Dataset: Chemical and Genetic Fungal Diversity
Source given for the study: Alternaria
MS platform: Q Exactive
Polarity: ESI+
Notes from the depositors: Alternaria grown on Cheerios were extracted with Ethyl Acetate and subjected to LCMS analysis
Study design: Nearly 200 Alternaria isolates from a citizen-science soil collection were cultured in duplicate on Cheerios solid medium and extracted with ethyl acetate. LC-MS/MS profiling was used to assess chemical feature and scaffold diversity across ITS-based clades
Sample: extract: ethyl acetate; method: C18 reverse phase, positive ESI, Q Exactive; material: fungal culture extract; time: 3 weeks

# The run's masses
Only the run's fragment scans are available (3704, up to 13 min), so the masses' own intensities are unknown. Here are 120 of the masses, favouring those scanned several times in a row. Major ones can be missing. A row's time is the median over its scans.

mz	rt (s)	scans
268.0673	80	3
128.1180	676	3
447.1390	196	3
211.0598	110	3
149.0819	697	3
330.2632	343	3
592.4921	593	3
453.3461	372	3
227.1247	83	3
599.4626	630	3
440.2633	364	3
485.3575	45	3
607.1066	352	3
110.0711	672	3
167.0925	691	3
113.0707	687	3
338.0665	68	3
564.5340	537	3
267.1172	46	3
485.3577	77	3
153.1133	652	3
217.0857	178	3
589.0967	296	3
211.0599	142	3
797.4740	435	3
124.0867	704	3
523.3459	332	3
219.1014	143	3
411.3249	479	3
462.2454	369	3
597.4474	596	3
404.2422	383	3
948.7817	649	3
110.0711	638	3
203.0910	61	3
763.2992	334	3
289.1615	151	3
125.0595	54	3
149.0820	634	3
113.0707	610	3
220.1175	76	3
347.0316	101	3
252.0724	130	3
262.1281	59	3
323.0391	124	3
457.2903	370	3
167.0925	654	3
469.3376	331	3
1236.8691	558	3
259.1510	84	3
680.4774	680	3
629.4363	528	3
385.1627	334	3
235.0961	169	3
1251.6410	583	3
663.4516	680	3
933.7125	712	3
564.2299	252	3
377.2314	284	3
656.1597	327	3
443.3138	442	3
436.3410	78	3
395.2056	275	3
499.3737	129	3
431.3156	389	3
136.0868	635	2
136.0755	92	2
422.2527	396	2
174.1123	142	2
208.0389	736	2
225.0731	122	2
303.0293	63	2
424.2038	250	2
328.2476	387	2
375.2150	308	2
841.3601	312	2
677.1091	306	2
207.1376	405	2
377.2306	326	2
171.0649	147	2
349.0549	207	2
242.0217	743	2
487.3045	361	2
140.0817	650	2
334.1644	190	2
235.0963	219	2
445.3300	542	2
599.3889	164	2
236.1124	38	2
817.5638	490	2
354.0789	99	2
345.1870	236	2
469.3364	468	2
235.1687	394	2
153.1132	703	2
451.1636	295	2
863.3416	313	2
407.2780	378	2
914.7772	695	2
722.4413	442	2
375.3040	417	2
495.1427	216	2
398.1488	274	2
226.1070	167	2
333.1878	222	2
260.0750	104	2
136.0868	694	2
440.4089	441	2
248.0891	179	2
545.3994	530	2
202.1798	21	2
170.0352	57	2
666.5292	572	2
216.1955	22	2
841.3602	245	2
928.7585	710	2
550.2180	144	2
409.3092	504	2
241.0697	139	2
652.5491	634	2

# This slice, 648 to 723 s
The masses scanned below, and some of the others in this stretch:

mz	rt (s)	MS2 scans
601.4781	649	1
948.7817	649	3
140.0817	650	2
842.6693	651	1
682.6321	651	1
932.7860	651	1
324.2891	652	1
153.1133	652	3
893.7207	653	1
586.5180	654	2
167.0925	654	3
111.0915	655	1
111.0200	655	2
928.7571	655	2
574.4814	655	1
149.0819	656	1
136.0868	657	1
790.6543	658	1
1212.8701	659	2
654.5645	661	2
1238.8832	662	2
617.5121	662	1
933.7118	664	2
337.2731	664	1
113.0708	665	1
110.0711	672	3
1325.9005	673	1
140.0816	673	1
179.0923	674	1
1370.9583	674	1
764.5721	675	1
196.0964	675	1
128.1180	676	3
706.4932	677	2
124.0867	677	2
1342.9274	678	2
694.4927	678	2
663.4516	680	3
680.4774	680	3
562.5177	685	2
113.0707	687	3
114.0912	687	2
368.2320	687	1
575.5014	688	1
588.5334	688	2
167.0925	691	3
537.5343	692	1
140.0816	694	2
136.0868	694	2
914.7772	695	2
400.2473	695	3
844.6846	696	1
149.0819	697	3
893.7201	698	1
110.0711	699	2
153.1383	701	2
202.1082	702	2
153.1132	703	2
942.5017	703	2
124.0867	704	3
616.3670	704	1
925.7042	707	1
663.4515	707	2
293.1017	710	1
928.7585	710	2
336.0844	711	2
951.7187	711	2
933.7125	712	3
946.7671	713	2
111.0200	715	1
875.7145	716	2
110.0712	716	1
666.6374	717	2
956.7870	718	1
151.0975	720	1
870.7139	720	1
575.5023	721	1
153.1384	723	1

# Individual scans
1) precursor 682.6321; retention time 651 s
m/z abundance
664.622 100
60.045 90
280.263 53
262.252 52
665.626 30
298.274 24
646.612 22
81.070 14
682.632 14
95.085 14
C42H84NO5+; most likely C42H83NO5 as [M+H]+. No structure assigned. Confidence 0.99.
Fragment ions: 60.045 = C2H6NO+; 81.070 = C6H9+; 95.085 = C7H11+; 262.252 = C18H32N+; 280.263 = C18H34NO+; 298.274 = C18H36NO2+; 646.612 = C42H80NO3+ (loss of 2 H2O); 664.622 = C42H82NO4+ (loss of H2O); 682.632 = C42H84NO5+ (precursor)

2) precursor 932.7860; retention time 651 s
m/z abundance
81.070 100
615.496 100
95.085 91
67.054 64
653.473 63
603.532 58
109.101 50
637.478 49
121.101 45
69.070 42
Tentative composition C57H106NO8+.
Fragment ions: 67.054 = C5H7+; 69.070 = C5H9+; 81.070 = C6H9+; 95.085 = C7H11+; 109.101 = C8H13+; 121.101 = C9H13+; 603.532 = C39H71O4+; 615.496 = C39H67O5+

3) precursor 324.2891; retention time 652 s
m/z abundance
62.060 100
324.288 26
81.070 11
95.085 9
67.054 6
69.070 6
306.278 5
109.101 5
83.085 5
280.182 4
Composition C20H38NO2+; not identified further. Confidence 1.00.
Fragment ions: 62.060 = C2H8NO+; 67.054 = C5H7+; 69.070 = C5H9+; 81.070 = C6H9+; 83.085 = C6H11+; 95.085 = C7H11+; 109.101 = C8H13+; 306.278 = C20H36NO+ (loss of H2O); 324.288 = C20H38NO2+ (precursor)

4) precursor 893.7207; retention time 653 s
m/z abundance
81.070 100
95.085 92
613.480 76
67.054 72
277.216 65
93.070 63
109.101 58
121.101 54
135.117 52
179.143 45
Tentative composition C55H98NaO7+.
Fragment ions: 67.054 = C5H7+; 81.070 = C6H9+; 93.070 = C7H9+; 95.085 = C7H11+; 109.101 = C8H13+; 121.101 = C9H13+; 135.117 = C10H15+; 179.143 = C12H19O+; 277.216 = C18H29O2+

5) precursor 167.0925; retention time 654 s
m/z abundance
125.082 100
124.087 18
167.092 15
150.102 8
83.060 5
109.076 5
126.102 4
C7H11N4O+; most likely C7H10N4O as [M+H]+. No structure assigned. Confidence 0.95. Likely class: Organonitrogen compounds.
Chance of each structure for C7H10N4O [M+H]+: CC(=O)Nc1nc(C)nc(C)n1 (in silico), p=0.06; CC(=O)Nc1nnc(C)c(C)n1 (in silico), p=0.05; N-[6-(methylamino)pyrimidin-4-yl]acetamide, CNc1cc(NC(C)=O)ncn1, p=0.04; not listed, p=0.85
Fragment ions: 83.060 = C4H7N2+ (loss of C3H4N2O); 109.076 = C6H9N2+ (loss of CH2N2O); 124.087 = C6H10N3+ (loss of HNCO); 125.082 = C5H9N4+ (loss of C2H2O); 167.092 = C7H11N4O+ (precursor)

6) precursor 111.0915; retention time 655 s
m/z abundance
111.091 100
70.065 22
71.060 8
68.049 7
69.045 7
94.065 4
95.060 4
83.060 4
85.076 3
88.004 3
Composition C6H11N2+; not identified further. Confidence 1.00.
Fragment ions: 68.049 = C4H6N+ (loss of C2H5N); 69.045 = C3H5N2+ (loss of C3H6); 70.065 = C4H8N+ (loss of C2H3N); 71.060 = C3H7N2+ (loss of C3H4); 83.060 = C4H7N2+ (loss of C2H4); 85.076 = C4H9N2+ (loss of C2H2); 94.065 = C6H8N+ (loss of NH3); 95.060 = C5H7N2+ (loss of CH4); 111.091 = C6H11N2+ (precursor)

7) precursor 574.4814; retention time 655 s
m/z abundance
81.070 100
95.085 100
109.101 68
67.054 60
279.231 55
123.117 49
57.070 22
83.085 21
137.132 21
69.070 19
Composition C36H64NO4+; not identified further. Confidence 0.97.
Fragment ions: 57.070 = C4H9+; 67.054 = C5H7+; 69.070 = C5H9+; 81.070 = C6H9+; 83.085 = C6H11+; 95.085 = C7H11+; 109.101 = C8H13+; 123.117 = C9H15+; 137.132 = C10H17+; 279.231 = C18H31O2+

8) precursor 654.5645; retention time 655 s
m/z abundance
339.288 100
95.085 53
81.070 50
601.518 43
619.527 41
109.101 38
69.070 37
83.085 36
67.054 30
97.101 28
Composition C39H76NO6+; not identified further. Confidence 0.96.
Fragment ions: 67.054 = C5H7+; 69.070 = C5H9+; 81.070 = C6H9+; 83.085 = C6H11+; 95.085 = C7H11+; 97.101 = C7H13+; 109.101 = C8H13+; 339.288 = C21H39O3+; 601.518 = C39H69O4+ (loss of 2 H2O + NH3); 619.527 = C39H71O5+ (loss of H2O + NH3)

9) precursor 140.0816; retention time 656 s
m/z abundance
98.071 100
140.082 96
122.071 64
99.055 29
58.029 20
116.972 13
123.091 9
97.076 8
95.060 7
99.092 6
C6H10N3O+; most likely C6H9N3O as [M+H]+. No structure assigned. Confidence 0.85.
Fragment ions: 58.029 = C2H4NO+ (loss of C4H6N2); 95.060 = C5H7N2+ (loss of CH3NO); 97.076 = C5H9N2+ (loss of HNCO); 98.071 = C4H8N3+ (loss of C2H2O); 99.055 = C4H7N2O+ (loss of C2H3N); 122.071 = C6H8N3+ (loss of H2O); 140.082 = C6H10N3O+ (precursor)

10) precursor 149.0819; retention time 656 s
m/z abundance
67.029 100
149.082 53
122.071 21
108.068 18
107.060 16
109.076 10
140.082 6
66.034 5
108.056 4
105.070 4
Composition C7H9N4+; not identified further. Confidence 1.00.
Fragment ions: 66.034 = C4H4N+ (loss of C3H5N3); 67.029 = C3H3N2+ (loss of C4H6N2); 107.060 = C6H7N2+ (loss of CH2N2); 108.056 = C5H6N3+ (loss of C2H3N); 108.068 = C6H8N2+•; 109.076 = C6H9N2+ (loss of CN2); 122.071 = C6H8N3+ (loss of HCN); 149.082 = C7H9N4+ (precursor)

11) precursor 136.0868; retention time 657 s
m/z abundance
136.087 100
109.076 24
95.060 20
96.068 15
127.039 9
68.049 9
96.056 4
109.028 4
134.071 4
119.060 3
Composition C7H10N3+; not identified further. Confidence 1.00.
Fragment ions: 68.049 = C4H6N+ (loss of C3H4N2); 95.060 = C5H7N2+ (loss of C2H3N); 96.056 = C4H6N3+ (loss of C3H4); 109.076 = C6H9N2+ (loss of HCN); 119.060 = C7H7N2+ (loss of NH3); 136.087 = C7H10N3+ (precursor)

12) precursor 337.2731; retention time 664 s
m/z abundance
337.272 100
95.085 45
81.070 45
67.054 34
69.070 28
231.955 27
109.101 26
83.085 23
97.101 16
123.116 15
Composition C21H37O3+; not identified further. Confidence 1.00.
Fragment ions: 67.054 = C5H7+; 69.070 = C5H9+; 81.070 = C6H9+; 83.085 = C6H11+; 95.085 = C7H11+; 97.101 = C7H13+; 109.101 = C8H13+; 123.116 = C9H15+; 337.272 = C21H37O3+ (precursor)

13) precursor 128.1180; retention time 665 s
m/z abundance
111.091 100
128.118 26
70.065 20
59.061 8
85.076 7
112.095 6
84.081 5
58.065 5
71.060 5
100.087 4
Composition C6H14N3+; not identified further. Confidence 1.00.
Chance of each structure for C6H13N3 [M+H]+: 2-(2-methyl-4,5-dihydroimidazol-1-yl)ethanamine, CC1=NCCN1CCN, p=0.10; not listed, p=0.90
Fragment ions: 58.065 = C3H8N+ (loss of C3H6N2); 59.061 = C2H7N2+ (loss of C4H7N); 70.065 = C4H8N+ (loss of C2H6N2); 71.060 = C3H7N2+ (loss of C3H7N); 84.081 = C5H10N+ (loss of CH4N2); 85.076 = C4H9N2+ (loss of C2H5N); 111.091 = C6H11N2+ (loss of NH3); 128.118 = C6H14N3+ (precursor)

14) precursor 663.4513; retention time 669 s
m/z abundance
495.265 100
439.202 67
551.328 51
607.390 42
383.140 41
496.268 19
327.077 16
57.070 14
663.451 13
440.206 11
Level 2: Tris(2,4-di-tert-butylphenyl)phosphate | C42H63O4P | [M+H]+ | CC(C)(C)c1ccc(OP(=O)(Oc2ccc(C(C)(C)C)cc2C(C)(C)C)Oc2ccc(C(C)(C)C)cc2C(C)(C)C)c(C(C)(C)C)c1. Class: Organic acids and derivatives > Organic phosphoric acids and derivatives.
Fragment ions: 327.077 = C18H16O4P+; 383.140 = C22H24O4P+; 439.202 = C26H32O4P+; 495.265 = C30H40O4P+; 551.328 = C34H48O4P+; 607.390 = C38H56O4P+ (loss of C4H8); 663.451 = C42H64O4P+ (precursor)

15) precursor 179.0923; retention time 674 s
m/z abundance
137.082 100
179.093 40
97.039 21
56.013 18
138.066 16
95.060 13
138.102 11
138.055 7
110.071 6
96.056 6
Composition C8H11N4O+; not identified further. Confidence 0.97.
Fragment ions: 56.013 = C2H2NO+; 95.060 = C5H7N2+ (loss of C3H4N2O); 96.056 = C4H6N3+ (loss of C4H5NO); 97.039 = C4H5N2O+ (loss of C4H6N2); 110.071 = C5H8N3+ (loss of C3H3NO); 137.082 = C6H9N4+ (loss of C2H2O); 138.066 = C6H8N3O+ (loss of C2H3N); 179.093 = C8H11N4O+ (precursor)

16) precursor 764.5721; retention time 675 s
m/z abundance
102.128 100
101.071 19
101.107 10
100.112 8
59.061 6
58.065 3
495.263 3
By mass alone: 102.128 C6H16N+, 101.107 C5H13N2+, 101.071 C4H9N2O+, 100.112 C6H14N+, 59.061 C2H7N2+. No confident formula. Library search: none.

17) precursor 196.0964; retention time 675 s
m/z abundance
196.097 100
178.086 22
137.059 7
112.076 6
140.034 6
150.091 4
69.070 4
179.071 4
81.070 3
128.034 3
Composition C10H14NO3+; not identified further. Confidence 1.00.
Fragment ions: 69.070 = C5H9+; 81.070 = C6H9+; 112.076 = C6H10NO+ (loss of C4H4O2); 128.034 = C5H6NO3+ (loss of C5H8); 137.059 = C8H9O2+ (loss of C2H5NO); 140.034 = C6H6NO3+ (loss of C4H8); 150.091 = C9H12NO+ (loss of CH2O2); 178.086 = C10H12NO2+ (loss of H2O); 179.071 = C10H11O3+ (loss of NH3); 196.097 = C10H14NO3+ (precursor)

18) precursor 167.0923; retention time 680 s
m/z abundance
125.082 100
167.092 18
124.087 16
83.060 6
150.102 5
C7H11N4O+; most likely C7H10N4O as [M+H]+. No structure assigned. Confidence 0.95. Likely class: Organonitrogen compounds.
Chance of each structure for C7H10N4O [M+H]+: CC(=O)Nc1nc(C)nc(C)n1 (in silico), p=0.06; CC(=O)Nc1nnc(C)c(C)n1 (in silico), p=0.05; N-[6-(methylamino)pyrimidin-4-yl]acetamide, CNc1cc(NC(C)=O)ncn1, p=0.04; not listed, p=0.85
Fragment ions: 83.060 = C4H7N2+ (loss of C3H4N2O); 124.087 = C6H10N3+ (loss of HNCO); 125.082 = C5H9N4+ (loss of C2H2O); 167.092 = C7H11N4O+ (precursor)

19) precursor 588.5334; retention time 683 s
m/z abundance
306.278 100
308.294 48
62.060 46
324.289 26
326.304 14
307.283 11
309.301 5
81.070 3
C38H70NO3+; most likely C38H69NO3 as [M+H]+. No structure assigned. Confidence 0.92. Likely class: Fatty Acyls.
Chance of each structure for C38H69NO3 [M+H]+: CCCCCC=CCC=CCCCCCCCC(=O)NCCOC(=O)CCCCCCCC=CCCCCCCCC (in silico), p=0.19; not listed, p=0.81
Fragment ions: 62.060 = C2H8NO+; 306.278 = C20H36NO+; 308.294 = C20H38NO+; 324.289 = C20H38NO2+; 326.304 = C20H40NO2+

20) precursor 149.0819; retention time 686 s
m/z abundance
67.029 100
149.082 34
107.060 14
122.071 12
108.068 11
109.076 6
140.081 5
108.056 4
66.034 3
Composition C7H9N4+; not identified further. Confidence 1.00.
Fragment ions: 67.029 = C3H3N2+ (loss of C4H6N2); 107.060 = C6H7N2+ (loss of CH2N2); 108.056 = C5H6N3+ (loss of C2H3N); 108.068 = C6H8N2+•; 109.076 = C6H9N2+ (loss of CN2); 122.071 = C6H8N3+ (loss of HCN); 149.082 = C7H9N4+ (precursor)

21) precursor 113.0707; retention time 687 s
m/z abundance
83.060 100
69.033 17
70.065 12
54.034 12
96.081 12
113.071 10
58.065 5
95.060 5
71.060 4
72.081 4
Composition C5H9N2O+; not identified further. Confidence 1.00.
Fragment ions: 54.034 = C3H4N+ (loss of C2H5NO); 58.065 = C3H8N+ (loss of C2HNO); 69.033 = C4H5O+ (loss of CH4N2); 70.065 = C4H8N+ (loss of HNCO); 71.060 = C3H7N2+ (loss of C2H2O); 83.060 = C4H7N2+ (loss of CH2O); 95.060 = C5H7N2+ (loss of H2O); 113.071 = C5H9N2O+ (precursor)

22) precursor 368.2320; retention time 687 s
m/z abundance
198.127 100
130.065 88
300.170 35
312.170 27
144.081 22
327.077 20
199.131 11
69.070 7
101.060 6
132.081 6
C22H30N3O2+; most likely C22H29N3O2 as [M+H]+. No structure assigned. Confidence 0.98.
Chance of each structure for C22H29N3O2 [M+H]+: CC(C)=CCC12CC3C(=O)NC(CC(C)C)C(=O)N3C1Nc1ccccc12, p=0.11; Brevicompanine B, C=CC(C)(C)C12CC3C(=O)NC(CC(C)C)C(=O)N3C1Nc1ccccc12, p=0.07; CC(C)=CCn1cc(CC2NC(=O)C(CC(C)C)NC2=O)c2ccccc21 (in silico), p=0.05; CC(C)=CCc1[nH]c2ccccc2c1CC1NC(=O)C(CC(C)C)NC1=O, p=0.05; not listed, p=0.72
Fragment ions: 69.070 = C5H9+; 101.060 = C5H9O2+; 130.065 = C9H8N+; 132.081 = C9H10N+; 144.081 = C10H10N+; 198.127 = C14H16N+; 300.170 = C17H22N3O2+ (loss of C5H8); 312.170 = C18H22N3O2+ (loss of C4H8)

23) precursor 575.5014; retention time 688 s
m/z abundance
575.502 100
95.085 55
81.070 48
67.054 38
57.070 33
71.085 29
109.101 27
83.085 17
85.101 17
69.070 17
C37H67O4+; most likely C37H68O5 as [M+H-H2O]+. No structure assigned. Confidence 0.95. Likely class: Glycerolipids.
Fragment ions: 57.070 = C4H9+; 67.054 = C5H7+; 69.070 = C5H9+; 71.085 = C5H11+; 81.070 = C6H9+; 83.085 = C6H11+; 85.101 = C6H13+; 95.085 = C7H11+; 109.101 = C8H13+; 575.502 = C37H67O4+ (precursor)

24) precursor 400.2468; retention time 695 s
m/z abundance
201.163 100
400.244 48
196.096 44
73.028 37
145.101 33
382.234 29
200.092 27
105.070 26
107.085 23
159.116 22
C24H34NO4+; most likely C24H33NO4 as [M+H]+. No structure assigned. Confidence 0.87.
Fragment ions: 73.028 = C3H5O2+; 105.070 = C8H9+; 107.085 = C8H11+; 145.101 = C11H13+; 159.116 = C12H15+; 196.096 = C10H14NO3+; 200.092 = C9H14NO4+; 201.163 = C15H21+; 400.244 = C24H34NO4+ (precursor)

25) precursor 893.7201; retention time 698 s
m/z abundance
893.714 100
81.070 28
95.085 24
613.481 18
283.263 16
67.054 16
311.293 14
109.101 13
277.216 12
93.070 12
Tentative composition C55H98NaO7+.
Fragment ions: 67.054 = C5H7+; 81.070 = C6H9+; 93.070 = C7H9+; 95.085 = C7H11+; 109.101 = C8H13+; 277.216 = C18H29O2+; 283.263 = C18H35O2+; 311.293 = C20H39O2+; 893.714 = C55H98NaO7+ (precursor)

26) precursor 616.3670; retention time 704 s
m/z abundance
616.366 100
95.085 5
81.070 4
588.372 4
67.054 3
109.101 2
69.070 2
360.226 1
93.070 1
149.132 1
C30H51N5NaO7+; most likely C30H51N5O7 as [M+Na]+. No structure assigned. Confidence 0.93. Likely class: Peptidomimetics. Another ion of the same compound would help confirm this.
Fragment ions: 67.054 = C5H7+; 69.070 = C5H9+; 81.070 = C6H9+; 93.070 = C7H9+; 95.085 = C7H11+; 109.101 = C8H13+; 149.132 = C11H17+; 588.372 = C29H51N5NaO6+ (loss of CO); 616.366 = C30H51N5NaO7+ (precursor)

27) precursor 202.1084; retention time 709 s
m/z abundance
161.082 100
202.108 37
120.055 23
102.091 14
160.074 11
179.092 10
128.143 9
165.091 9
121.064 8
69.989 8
Composition C10H12N5+; not identified further. Confidence 1.00.
Fragment ions: 120.055 = C6H6N3+ (loss of C4H6N2); 160.074 = C8H8N4+•; 161.082 = C8H9N4+ (loss of C2H3N); 202.108 = C10H12N5+ (precursor)

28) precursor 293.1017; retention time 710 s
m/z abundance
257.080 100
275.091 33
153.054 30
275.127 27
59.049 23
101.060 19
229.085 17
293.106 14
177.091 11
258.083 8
C15H17O6+; most likely C15H16O6 as [M+H]+. No structure assigned. Confidence 0.96.
Chance of each structure for C15H16O6 [M+H]+: Altenuene, COc1cc(O)c2c(c1)C1=CC(O)C(O)CC1(C)OC2=O, p=0.16; not listed, p=0.84
Fragment ions: 59.049 = C3H7O+; 101.060 = C5H9O2+; 153.054 = C8H9O3+; 177.091 = C11H13O2+; 229.085 = C14H13O3+ (loss of CH2O2 + H2O); 257.080 = C15H13O4+ (loss of 2 H2O); 275.091 = C15H15O5+ (loss of H2O)

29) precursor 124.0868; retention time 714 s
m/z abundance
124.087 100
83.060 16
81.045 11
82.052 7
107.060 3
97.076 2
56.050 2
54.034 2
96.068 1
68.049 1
Composition C6H10N3+; not identified further. Confidence 1.00.
Fragment ions: 54.034 = C3H4N+ (loss of C3H6N2); 56.050 = C3H6N+ (loss of C3H4N2); 68.049 = C4H6N+ (loss of C2H4N2); 81.045 = C4H5N2+ (loss of C2H5N); 83.060 = C4H7N2+ (loss of C2H3N); 97.076 = C5H9N2+ (loss of HCN); 107.060 = C6H7N2+ (loss of NH3); 124.087 = C6H10N3+ (precursor)

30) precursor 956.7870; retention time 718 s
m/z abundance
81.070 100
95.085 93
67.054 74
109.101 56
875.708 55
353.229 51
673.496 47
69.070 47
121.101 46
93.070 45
Composition C57H107NNaO8+; not identified further. Another ion of the same compound would help confirm this. Confidence 0.95.
Fragment ions: 67.054 = C5H7+; 69.070 = C5H9+; 81.070 = C6H9+; 93.070 = C7H9+; 95.085 = C7H11+; 109.101 = C8H13+; 121.101 = C9H13+; 353.229 = C18H34NaO5+

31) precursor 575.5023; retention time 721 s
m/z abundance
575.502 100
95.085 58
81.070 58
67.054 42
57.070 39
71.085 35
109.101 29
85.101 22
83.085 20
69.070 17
Composition C37H67O4+; not identified further. Confidence 1.00. Likely class: Glycerolipids.
Fragment ions: 57.070 = C4H9+; 67.054 = C5H7+; 69.070 = C5H9+; 71.085 = C5H11+; 81.070 = C6H9+; 83.085 = C6H11+; 85.101 = C6H13+; 95.085 = C7H11+; 109.101 = C8H13+; 575.502 = C37H67O4+ (precursor)

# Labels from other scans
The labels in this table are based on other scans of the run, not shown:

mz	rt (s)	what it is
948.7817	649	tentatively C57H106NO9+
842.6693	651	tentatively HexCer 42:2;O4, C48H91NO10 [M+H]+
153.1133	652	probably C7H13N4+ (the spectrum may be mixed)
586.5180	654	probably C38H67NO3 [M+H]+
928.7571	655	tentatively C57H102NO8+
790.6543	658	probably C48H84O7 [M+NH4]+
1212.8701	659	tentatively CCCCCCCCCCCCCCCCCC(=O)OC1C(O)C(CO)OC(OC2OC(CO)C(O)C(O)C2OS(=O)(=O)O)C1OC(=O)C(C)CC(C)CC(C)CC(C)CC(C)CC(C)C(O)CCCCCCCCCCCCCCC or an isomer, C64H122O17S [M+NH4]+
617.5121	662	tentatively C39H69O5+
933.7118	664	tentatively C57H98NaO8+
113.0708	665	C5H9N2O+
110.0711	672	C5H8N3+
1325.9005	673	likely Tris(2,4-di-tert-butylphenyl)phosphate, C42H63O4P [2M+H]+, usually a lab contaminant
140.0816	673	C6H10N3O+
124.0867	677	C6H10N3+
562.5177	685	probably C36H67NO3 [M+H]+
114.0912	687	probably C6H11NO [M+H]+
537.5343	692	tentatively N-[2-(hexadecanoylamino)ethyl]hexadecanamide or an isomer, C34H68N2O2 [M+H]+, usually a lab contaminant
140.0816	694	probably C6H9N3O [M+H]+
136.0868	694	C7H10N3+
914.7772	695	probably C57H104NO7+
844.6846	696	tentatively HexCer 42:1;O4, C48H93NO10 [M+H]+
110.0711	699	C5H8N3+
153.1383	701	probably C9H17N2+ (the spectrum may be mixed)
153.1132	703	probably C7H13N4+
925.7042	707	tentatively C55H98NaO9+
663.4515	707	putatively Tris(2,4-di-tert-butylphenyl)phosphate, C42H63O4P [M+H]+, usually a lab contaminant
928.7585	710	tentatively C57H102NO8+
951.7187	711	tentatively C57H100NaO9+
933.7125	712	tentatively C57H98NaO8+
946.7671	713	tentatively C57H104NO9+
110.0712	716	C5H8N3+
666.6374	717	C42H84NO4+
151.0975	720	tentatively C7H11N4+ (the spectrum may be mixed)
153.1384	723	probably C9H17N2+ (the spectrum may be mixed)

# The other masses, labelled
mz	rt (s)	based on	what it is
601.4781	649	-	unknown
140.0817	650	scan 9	probably C6H9N3O [M+H]+
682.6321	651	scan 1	probably C42H83NO5 [M+H]+
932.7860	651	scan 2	tentatively C57H106NO8+
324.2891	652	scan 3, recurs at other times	C20H38NO2+ (perhaps background, or a peak's tail)
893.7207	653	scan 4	tentatively C55H98NaO7+
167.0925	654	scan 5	probably C7H10N4O [M+H]+
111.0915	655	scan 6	C6H11N2+
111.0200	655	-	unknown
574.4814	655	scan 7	C36H64NO4+
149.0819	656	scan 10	C7H9N4+
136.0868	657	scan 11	C7H10N3+
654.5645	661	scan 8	C39H76NO6+
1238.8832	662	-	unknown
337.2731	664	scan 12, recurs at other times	C21H37O3+ (perhaps background, or a peak's tail)
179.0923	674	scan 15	C8H11N4O+
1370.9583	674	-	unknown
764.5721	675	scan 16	unknown
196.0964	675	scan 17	C10H14NO3+
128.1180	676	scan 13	C6H14N3+
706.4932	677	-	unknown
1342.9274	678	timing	probably [2M+NH4]+ of the molecule that gives 663.4516 (putatively Tris(2,4-di-tert-butylphenyl)phosphate), usually a lab contaminant
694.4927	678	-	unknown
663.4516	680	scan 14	putatively Tris(2,4-di-tert-butylphenyl)phosphate, C42H63O4P [M+H]+, usually a lab contaminant
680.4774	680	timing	probably [M+NH4]+ of the molecule that gives 663.4516 (putatively Tris(2,4-di-tert-butylphenyl)phosphate), usually a lab contaminant
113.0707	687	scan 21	C5H9N2O+
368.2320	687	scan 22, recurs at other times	probably C22H29N3O2 [M+H]+ (perhaps background, or a peak's tail)
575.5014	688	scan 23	probably C37H68O5 [M+H-H2O]+
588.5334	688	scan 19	probably C38H69NO3 [M+H]+
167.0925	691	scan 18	probably C7H10N4O [M+H]+
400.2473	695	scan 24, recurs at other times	probably C24H33NO4 [M+H]+ (perhaps background, or a peak's tail)
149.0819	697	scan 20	C7H9N4+
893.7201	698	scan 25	tentatively C55H98NaO7+
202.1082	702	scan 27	C10H12N5+
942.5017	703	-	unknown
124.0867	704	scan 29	C6H10N3+
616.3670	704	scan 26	probably C30H51N5O7 [M+Na]+
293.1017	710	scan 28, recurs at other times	probably C15H16O6 [M+H]+ (perhaps background, or a peak's tail)
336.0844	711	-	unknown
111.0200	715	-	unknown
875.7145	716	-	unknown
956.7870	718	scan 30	probably C57H107NNaO8+
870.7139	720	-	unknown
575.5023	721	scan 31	C37H67O4+

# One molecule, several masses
- At 680 s, 3 masses probably come from one molecule, putatively Tris(2,4-di-tert-butylphenyl)phosphate (C42H63O4P), usually a lab contaminant: 663.4516 [M+H]+, 680.4774 [M+NH4]+ and 1342.9274 [2M+NH4]+.